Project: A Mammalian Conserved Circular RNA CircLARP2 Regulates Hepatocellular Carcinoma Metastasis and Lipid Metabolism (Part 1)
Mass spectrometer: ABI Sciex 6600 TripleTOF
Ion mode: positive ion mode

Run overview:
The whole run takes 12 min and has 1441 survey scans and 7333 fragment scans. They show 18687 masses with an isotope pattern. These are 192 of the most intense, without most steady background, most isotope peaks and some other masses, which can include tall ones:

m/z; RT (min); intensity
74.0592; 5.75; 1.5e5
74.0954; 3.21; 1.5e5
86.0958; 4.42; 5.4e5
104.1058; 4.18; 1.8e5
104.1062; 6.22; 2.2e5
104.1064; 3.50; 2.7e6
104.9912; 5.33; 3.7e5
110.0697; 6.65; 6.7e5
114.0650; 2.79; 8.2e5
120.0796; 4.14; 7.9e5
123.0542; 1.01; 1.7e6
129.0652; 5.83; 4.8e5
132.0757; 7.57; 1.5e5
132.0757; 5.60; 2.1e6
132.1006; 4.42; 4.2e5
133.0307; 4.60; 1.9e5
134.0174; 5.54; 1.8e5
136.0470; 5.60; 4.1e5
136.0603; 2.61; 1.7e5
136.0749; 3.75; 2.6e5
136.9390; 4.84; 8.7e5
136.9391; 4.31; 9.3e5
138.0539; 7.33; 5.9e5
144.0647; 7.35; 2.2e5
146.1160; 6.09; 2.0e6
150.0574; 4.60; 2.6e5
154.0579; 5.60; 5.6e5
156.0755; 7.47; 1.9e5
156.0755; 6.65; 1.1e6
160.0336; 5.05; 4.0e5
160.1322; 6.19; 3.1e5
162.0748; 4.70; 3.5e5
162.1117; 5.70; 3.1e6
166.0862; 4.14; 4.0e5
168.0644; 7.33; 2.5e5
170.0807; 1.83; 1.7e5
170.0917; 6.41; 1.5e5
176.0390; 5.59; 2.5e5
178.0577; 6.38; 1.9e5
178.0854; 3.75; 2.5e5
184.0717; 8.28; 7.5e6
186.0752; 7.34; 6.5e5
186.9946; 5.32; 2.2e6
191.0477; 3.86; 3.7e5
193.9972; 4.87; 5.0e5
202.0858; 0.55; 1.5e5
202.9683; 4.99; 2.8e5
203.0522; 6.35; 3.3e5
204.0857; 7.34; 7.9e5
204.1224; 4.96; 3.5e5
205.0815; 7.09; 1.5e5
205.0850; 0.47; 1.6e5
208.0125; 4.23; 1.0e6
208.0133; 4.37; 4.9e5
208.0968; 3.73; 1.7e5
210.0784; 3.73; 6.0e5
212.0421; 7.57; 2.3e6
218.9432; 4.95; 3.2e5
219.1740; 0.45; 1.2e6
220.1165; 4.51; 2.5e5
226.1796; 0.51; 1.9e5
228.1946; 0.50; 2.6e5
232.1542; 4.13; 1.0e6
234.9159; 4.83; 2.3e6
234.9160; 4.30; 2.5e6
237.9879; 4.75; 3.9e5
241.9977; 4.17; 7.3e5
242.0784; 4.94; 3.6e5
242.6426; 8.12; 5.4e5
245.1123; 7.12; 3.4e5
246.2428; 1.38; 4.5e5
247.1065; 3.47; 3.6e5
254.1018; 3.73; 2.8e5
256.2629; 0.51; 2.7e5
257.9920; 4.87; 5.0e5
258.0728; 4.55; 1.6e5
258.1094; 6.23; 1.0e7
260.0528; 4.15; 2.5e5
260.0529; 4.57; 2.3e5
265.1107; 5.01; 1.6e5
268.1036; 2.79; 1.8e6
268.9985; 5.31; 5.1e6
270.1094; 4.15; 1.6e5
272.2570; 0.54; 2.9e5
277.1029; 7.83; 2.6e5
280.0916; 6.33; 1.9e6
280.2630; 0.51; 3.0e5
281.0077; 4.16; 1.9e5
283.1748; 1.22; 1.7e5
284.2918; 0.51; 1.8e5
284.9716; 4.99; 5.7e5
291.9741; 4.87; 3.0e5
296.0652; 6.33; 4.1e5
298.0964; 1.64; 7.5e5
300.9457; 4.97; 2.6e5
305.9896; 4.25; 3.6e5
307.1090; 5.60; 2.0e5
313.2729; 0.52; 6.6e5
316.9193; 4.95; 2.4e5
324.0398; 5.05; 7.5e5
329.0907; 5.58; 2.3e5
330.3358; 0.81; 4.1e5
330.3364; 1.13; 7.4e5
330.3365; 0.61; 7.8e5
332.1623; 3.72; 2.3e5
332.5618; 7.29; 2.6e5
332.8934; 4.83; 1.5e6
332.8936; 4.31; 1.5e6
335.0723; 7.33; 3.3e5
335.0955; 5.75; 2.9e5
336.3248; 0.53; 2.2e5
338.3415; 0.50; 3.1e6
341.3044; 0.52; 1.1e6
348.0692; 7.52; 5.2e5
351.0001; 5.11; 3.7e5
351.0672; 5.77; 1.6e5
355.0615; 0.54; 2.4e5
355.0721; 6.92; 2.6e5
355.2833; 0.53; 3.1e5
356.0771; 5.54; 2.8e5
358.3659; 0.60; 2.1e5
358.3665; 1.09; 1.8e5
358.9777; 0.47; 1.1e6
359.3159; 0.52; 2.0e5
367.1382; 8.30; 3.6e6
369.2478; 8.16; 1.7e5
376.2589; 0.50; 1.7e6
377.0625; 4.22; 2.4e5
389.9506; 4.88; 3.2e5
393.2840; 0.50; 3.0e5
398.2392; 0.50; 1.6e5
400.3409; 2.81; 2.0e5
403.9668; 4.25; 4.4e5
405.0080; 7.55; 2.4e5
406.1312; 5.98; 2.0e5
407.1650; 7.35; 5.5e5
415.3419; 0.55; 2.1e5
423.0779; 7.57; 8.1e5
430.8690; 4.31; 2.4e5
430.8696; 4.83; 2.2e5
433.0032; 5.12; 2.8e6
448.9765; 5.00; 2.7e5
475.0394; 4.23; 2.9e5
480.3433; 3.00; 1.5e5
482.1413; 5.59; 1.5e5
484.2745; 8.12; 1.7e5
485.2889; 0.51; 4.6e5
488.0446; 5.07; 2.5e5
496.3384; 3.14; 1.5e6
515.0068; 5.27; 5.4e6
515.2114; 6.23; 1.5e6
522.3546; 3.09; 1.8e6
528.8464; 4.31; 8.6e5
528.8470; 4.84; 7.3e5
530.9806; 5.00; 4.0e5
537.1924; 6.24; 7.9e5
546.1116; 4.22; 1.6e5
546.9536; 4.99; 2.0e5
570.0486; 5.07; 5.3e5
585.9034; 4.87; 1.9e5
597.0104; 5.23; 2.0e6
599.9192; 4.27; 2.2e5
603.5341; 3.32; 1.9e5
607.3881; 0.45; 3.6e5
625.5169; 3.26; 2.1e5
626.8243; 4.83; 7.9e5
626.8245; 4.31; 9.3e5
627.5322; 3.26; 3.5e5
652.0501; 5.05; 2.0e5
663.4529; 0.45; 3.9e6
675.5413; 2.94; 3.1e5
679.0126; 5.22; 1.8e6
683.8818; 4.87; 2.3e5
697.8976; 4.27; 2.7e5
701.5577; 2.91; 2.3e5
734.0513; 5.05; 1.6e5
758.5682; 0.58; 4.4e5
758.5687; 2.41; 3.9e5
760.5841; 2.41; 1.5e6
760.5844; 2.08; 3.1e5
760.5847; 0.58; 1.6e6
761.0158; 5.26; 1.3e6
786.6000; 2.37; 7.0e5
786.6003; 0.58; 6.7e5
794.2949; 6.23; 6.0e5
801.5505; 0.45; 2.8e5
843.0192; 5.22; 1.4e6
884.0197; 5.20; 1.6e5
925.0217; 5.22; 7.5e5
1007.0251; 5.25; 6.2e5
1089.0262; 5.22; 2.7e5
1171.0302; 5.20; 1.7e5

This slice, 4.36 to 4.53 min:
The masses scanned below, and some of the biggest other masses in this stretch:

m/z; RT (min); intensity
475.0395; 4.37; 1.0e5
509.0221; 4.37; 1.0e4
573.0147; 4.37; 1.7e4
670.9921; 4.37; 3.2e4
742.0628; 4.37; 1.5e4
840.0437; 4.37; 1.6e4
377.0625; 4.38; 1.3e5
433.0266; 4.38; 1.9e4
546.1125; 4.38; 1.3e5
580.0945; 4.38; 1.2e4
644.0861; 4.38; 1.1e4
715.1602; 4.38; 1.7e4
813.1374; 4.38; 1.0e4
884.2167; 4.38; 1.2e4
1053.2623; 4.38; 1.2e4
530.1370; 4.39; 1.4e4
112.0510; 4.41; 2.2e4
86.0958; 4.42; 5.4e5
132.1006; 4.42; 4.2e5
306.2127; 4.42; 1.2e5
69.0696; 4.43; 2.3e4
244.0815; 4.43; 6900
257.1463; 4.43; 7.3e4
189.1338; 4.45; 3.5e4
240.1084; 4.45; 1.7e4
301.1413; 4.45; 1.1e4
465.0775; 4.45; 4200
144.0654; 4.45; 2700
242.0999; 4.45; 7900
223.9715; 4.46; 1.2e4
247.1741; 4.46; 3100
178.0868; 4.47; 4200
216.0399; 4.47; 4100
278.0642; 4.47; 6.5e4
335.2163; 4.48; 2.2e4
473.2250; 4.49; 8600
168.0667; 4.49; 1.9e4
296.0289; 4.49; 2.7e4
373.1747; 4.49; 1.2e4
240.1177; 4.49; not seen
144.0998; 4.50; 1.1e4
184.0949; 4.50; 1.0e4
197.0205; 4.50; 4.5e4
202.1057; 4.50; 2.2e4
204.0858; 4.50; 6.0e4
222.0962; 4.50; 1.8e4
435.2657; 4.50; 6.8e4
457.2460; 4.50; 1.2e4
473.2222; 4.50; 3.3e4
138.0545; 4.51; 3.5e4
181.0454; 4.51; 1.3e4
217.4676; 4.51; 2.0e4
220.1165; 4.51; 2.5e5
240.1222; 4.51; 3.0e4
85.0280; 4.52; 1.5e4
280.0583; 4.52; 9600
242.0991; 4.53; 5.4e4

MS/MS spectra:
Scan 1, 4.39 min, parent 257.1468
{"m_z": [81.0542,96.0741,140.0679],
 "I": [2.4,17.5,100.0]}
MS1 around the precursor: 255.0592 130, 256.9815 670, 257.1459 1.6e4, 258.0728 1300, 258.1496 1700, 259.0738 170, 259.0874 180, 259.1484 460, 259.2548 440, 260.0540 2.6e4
Best ion formula, uncertain: C10H22N2NaO4+. Class: Carboxylic acids and derivatives.

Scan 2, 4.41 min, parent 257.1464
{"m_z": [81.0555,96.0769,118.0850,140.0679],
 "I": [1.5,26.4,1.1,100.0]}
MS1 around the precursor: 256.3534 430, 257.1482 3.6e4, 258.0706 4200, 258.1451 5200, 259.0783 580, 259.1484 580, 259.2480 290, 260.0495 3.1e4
Best ion formula, uncertain: C10H22N2NaO4+. Class: Carboxylic acids and derivatives.

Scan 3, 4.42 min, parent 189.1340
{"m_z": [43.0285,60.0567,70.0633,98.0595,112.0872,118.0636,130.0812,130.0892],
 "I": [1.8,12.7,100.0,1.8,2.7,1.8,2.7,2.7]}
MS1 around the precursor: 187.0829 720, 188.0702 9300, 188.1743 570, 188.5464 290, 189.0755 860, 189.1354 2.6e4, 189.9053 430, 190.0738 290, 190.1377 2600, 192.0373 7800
Best ion formula, uncertain: C7H17N4O2+. This spectrum alone may not be enough to confirm it. Much of the strong signal is not assigned to this ion.

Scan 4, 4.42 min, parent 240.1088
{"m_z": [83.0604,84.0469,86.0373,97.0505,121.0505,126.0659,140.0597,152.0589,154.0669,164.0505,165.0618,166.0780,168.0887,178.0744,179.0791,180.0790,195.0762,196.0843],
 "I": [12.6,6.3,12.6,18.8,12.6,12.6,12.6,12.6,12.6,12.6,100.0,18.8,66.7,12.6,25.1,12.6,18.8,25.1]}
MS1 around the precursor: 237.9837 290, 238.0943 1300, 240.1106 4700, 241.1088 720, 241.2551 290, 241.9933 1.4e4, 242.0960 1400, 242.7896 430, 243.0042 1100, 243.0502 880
Best ion formula, uncertain: C9H14N5O3+.

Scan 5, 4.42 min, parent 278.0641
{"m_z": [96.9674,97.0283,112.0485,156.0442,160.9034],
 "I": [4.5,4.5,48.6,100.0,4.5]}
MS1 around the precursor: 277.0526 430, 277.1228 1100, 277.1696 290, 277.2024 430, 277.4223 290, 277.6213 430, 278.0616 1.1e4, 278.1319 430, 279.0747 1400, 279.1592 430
Tentatively Dihydrobiopterin, CC(O)C(O)C1=Nc2c([nH]c(N)nc2=O)NC1 or a related isomer (C9H13N5O3, [M+K]+). This ion alone may not settle the call.

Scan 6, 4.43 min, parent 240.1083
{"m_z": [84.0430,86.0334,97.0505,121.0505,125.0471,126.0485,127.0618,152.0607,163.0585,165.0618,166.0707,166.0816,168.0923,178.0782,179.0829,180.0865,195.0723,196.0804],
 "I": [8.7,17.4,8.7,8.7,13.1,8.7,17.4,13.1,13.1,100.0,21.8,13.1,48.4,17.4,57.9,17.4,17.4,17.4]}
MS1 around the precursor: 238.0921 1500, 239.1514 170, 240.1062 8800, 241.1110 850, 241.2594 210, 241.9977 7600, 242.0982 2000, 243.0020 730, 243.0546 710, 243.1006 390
Comes out with scan 5, and together they fit one molecule, C9H13N5O3, as [M+K]+ there and [M+H]+ here. The ion is then C9H14N5O3+.

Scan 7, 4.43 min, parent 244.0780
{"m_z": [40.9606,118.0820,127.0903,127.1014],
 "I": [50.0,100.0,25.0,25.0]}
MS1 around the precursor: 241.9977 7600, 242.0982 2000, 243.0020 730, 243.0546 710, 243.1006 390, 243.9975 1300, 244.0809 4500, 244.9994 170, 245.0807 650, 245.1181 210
Ion formula C8H15NNaO6+; adduct and structure open. This ion alone may not settle the call. Much of the strong signal is not assigned to this ion.

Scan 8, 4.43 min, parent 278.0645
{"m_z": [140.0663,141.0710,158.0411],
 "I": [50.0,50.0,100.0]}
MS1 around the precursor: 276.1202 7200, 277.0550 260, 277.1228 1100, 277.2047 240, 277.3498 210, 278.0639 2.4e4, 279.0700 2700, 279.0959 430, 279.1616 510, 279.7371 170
Best ion formula, uncertain: C9H13KN5O3+. This ion alone may not settle the call. Much of the strong signal is not assigned to this ion.

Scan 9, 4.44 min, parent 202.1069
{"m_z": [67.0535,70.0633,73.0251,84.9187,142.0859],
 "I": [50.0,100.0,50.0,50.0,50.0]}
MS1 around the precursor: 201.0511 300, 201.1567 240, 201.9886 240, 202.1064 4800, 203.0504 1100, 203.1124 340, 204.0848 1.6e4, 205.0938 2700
Best ion formula, uncertain: C9H16NO4+.

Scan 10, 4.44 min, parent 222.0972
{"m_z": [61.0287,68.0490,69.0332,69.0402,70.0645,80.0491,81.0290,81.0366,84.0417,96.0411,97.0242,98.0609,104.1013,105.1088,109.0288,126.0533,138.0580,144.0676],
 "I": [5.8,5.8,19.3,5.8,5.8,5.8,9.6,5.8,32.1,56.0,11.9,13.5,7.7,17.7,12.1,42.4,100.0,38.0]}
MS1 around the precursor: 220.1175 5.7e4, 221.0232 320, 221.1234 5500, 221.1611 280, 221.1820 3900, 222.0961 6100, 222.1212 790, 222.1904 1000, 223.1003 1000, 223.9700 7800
Ion formula C8H16NO6+; adduct and structure open. This scan alone may not settle the call.

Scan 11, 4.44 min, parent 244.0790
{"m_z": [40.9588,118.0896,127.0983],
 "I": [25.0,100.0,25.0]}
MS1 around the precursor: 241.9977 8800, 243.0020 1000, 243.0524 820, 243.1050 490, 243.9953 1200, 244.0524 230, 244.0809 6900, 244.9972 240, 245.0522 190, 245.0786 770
Ion formula C8H15NNaO6+; adduct and structure open. This ion alone may not settle the call. Much of the strong signal is not assigned to this ion.

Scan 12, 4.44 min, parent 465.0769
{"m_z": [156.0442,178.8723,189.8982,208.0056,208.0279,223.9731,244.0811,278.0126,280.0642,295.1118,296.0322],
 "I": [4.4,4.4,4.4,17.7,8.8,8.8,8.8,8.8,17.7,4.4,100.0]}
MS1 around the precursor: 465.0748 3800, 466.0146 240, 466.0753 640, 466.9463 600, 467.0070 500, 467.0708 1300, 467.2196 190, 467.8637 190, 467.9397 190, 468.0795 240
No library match. Formula candidates: C20H21N2O7S2+ 0.14.

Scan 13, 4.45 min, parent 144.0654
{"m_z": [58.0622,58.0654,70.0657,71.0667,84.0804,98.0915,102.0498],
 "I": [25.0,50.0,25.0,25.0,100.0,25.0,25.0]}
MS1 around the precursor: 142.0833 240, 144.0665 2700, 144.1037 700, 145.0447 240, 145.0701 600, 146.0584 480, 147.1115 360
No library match. Formula: undetermined. Mass differences fit C2H2O3 to 70.0657, C3H2O3 to 58.0654. Low-mass fragments fit 84.0804 C5H10N+, 70.0657 C4H8N+, 58.0654 C3H8N+. Possible markers: 84.0804 (lysine or pipecolate immonium), 70.0657 (proline immonium).

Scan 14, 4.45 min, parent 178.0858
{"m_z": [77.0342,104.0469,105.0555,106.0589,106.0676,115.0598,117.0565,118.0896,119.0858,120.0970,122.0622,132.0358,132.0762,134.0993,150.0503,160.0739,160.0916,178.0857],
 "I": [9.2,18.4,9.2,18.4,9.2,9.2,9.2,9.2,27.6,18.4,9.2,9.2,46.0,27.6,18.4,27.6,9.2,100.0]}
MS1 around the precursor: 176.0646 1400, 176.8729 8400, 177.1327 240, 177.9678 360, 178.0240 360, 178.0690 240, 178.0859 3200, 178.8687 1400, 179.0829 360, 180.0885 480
Best ion formula, uncertain: C10H12NO2+.

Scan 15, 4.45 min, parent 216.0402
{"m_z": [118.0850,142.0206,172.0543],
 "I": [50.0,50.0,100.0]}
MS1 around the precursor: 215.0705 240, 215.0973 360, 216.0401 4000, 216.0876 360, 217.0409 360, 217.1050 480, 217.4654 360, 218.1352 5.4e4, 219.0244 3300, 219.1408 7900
Best ion formula, uncertain: C10H11KNO2+. This ion alone may not settle the call. Much of the strong signal is not assigned to this ion.

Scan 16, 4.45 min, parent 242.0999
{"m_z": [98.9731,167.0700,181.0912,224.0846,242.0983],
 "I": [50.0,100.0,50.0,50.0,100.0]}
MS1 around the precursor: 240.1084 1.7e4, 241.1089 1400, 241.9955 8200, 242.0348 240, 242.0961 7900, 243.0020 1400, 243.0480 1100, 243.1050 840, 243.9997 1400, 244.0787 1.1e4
Best ion formula, uncertain: C9H17NNaO5+. This scan alone may not settle the call.

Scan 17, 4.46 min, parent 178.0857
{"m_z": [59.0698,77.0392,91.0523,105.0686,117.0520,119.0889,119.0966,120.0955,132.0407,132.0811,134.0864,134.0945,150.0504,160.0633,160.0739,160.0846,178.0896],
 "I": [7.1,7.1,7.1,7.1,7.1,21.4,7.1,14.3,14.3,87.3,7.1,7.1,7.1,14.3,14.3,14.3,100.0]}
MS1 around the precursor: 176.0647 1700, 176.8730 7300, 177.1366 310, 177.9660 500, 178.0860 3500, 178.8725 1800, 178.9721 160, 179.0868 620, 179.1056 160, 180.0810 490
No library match. Formula candidates: C10H12NO2+ 0.91. If right, neutral C10H11NO2, [M+H]+. Mass differences fit CH2O2 to 132.0811. Low-mass fragments fit 132.0811 C9H10N+, 77.0392 C6H5+.

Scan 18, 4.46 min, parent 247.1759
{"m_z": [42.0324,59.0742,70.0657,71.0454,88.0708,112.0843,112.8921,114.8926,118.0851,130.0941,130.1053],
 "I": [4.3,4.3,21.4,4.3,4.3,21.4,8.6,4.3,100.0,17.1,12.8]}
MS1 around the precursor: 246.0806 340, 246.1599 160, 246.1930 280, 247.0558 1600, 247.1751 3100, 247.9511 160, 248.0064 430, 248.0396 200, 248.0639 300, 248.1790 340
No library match. Formula candidates: C10H23N4O3+ 0.09. Low-mass fragments fit 118.0851 C5H12NO2+, 70.0657 C4H8N+. Possible markers: 70.0657 (proline immonium).

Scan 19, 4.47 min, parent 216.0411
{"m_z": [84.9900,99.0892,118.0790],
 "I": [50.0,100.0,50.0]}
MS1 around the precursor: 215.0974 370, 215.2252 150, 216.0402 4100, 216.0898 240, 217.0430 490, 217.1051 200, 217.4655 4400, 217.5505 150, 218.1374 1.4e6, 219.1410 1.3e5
Best ion formula, uncertain: C10H11KNO2+. This ion alone may not settle the call. Much of the strong signal is not assigned to this ion.

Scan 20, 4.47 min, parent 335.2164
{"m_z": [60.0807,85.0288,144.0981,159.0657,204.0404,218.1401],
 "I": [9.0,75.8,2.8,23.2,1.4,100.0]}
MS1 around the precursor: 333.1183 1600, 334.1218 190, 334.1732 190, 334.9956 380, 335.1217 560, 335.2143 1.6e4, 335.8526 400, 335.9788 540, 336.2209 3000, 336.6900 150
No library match. Formula candidates: C15H31N2O6+ 0.76. If right, neutral C15H30N2O6, [M+H]+. Low-mass fragments fit 85.0288 C4H5O2+, 60.0807 C3H10N+. Possible markers: 85.0288 (the acylcarnitine marker).

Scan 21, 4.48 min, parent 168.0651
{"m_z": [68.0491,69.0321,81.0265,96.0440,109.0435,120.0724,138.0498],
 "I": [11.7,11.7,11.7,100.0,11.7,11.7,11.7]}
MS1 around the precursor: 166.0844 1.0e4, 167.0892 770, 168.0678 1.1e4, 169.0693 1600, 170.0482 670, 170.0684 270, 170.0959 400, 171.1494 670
Ion formula C8H10NO3+; adduct and structure open. This scan alone may not settle the call.

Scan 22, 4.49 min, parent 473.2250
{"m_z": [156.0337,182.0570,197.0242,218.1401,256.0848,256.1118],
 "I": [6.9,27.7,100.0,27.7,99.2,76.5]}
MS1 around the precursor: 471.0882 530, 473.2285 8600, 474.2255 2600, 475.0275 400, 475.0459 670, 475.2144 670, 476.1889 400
Ion formula C20H38KN2O8+; adduct and structure open. This ion alone may not settle the call.

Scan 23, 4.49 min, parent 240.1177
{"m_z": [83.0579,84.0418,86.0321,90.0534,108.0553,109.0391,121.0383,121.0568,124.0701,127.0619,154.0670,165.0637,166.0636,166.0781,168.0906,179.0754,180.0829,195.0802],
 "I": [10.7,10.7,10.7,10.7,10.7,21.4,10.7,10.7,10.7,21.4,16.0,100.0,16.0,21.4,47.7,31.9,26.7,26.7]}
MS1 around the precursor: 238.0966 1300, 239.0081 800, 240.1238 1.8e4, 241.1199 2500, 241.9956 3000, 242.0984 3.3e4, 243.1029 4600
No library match. Formula: undetermined. Low-mass fragments fit 90.0534 C3H8NO2+.

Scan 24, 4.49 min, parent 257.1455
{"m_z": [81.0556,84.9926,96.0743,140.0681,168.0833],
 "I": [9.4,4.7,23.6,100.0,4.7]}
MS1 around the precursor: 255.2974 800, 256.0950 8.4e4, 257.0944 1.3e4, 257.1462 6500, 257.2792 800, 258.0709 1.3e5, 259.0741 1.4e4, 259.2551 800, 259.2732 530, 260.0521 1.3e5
Best ion formula, uncertain: C10H22N2NaO4+. Class: Carboxylic acids and derivatives. The spectrum may be mixed.

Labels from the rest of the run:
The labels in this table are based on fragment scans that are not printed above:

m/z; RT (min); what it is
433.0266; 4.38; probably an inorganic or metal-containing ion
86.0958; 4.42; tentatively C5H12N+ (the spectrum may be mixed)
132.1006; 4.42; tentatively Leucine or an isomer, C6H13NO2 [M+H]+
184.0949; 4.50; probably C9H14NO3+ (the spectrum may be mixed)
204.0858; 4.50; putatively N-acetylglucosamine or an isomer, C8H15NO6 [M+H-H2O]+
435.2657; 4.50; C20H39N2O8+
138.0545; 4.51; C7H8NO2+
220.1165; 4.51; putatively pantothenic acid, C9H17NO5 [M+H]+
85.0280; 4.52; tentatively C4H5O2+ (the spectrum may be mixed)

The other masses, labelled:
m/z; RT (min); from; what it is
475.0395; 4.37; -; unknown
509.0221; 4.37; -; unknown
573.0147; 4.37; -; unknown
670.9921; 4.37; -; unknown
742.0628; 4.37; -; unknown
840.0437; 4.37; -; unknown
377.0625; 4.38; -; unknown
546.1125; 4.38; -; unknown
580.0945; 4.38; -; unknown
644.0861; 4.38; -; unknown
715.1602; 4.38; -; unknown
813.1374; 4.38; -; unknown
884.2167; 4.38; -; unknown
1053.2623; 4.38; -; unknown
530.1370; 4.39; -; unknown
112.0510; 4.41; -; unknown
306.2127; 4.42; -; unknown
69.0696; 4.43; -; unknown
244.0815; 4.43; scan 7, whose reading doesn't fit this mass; unknown
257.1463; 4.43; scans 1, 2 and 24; tentatively C10H22N2NaO4+
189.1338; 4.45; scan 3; tentatively C7H17N4O2+ (the spectrum may be mixed)
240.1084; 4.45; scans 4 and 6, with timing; probably [M+H]+ of the molecule that gives 278.0642 (tentatively Dihydrobiopterin or an isomer)
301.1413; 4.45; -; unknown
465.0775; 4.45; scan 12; unknown
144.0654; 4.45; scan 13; unknown
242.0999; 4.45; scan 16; tentatively C9H17NNaO5+
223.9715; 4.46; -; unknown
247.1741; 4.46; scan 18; unknown
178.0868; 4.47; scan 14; tentatively C10H12NO2+
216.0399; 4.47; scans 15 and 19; tentatively C10H11KNO2+ (the spectrum may be mixed)
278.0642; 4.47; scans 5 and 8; tentatively Dihydrobiopterin or an isomer, C9H13N5O3 [M+K]+
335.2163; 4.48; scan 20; unknown
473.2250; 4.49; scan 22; probably C20H38KN2O8+
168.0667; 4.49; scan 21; probably C8H10NO3+
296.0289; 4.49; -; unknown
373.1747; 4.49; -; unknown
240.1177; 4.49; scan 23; unknown
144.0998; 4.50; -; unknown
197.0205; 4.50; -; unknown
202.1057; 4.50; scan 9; tentatively C9H16NO4+
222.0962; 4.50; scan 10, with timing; probably [M+H]+ of the molecule that gives 204.0858 (putatively N-acetylglucosamine or an isomer)
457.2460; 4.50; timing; probably [M+Na]+ of the molecule that gives 435.2657 (C20H38N2O8)
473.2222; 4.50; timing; probably [M+K]+ of the molecule that gives 435.2657 (C20H38N2O8)
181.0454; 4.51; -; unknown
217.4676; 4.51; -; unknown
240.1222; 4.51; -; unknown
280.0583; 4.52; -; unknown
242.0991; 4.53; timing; probably [M+Na]+ of the molecule that gives 220.1165 (putatively pantothenic acid)

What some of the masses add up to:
- At 4.47 min, 2 masses probably come from one molecule, tentatively Dihydrobiopterin or an isomer (C9H13N5O3): 278.0642 [M+K]+ and 240.1084 [M+H]+.
- At 4.50 min, 2 masses probably come from one molecule, putatively N-acetylglucosamine or an isomer (C8H15NO6): 204.0858 [M+H-H2O]+ and 222.0962 [M+H]+.
- At 4.50 min, 3 masses probably come from one molecule, C20H38N2O8: 435.2657 [M+H]+, 457.2460 [M+Na]+ and 473.2222 [M+K]+.
- At 4.51 min, 2 masses probably come from one molecule, putatively pantothenic acid (C9H17NO5): 220.1165 [M+H]+ and 242.0991 [M+Na]+.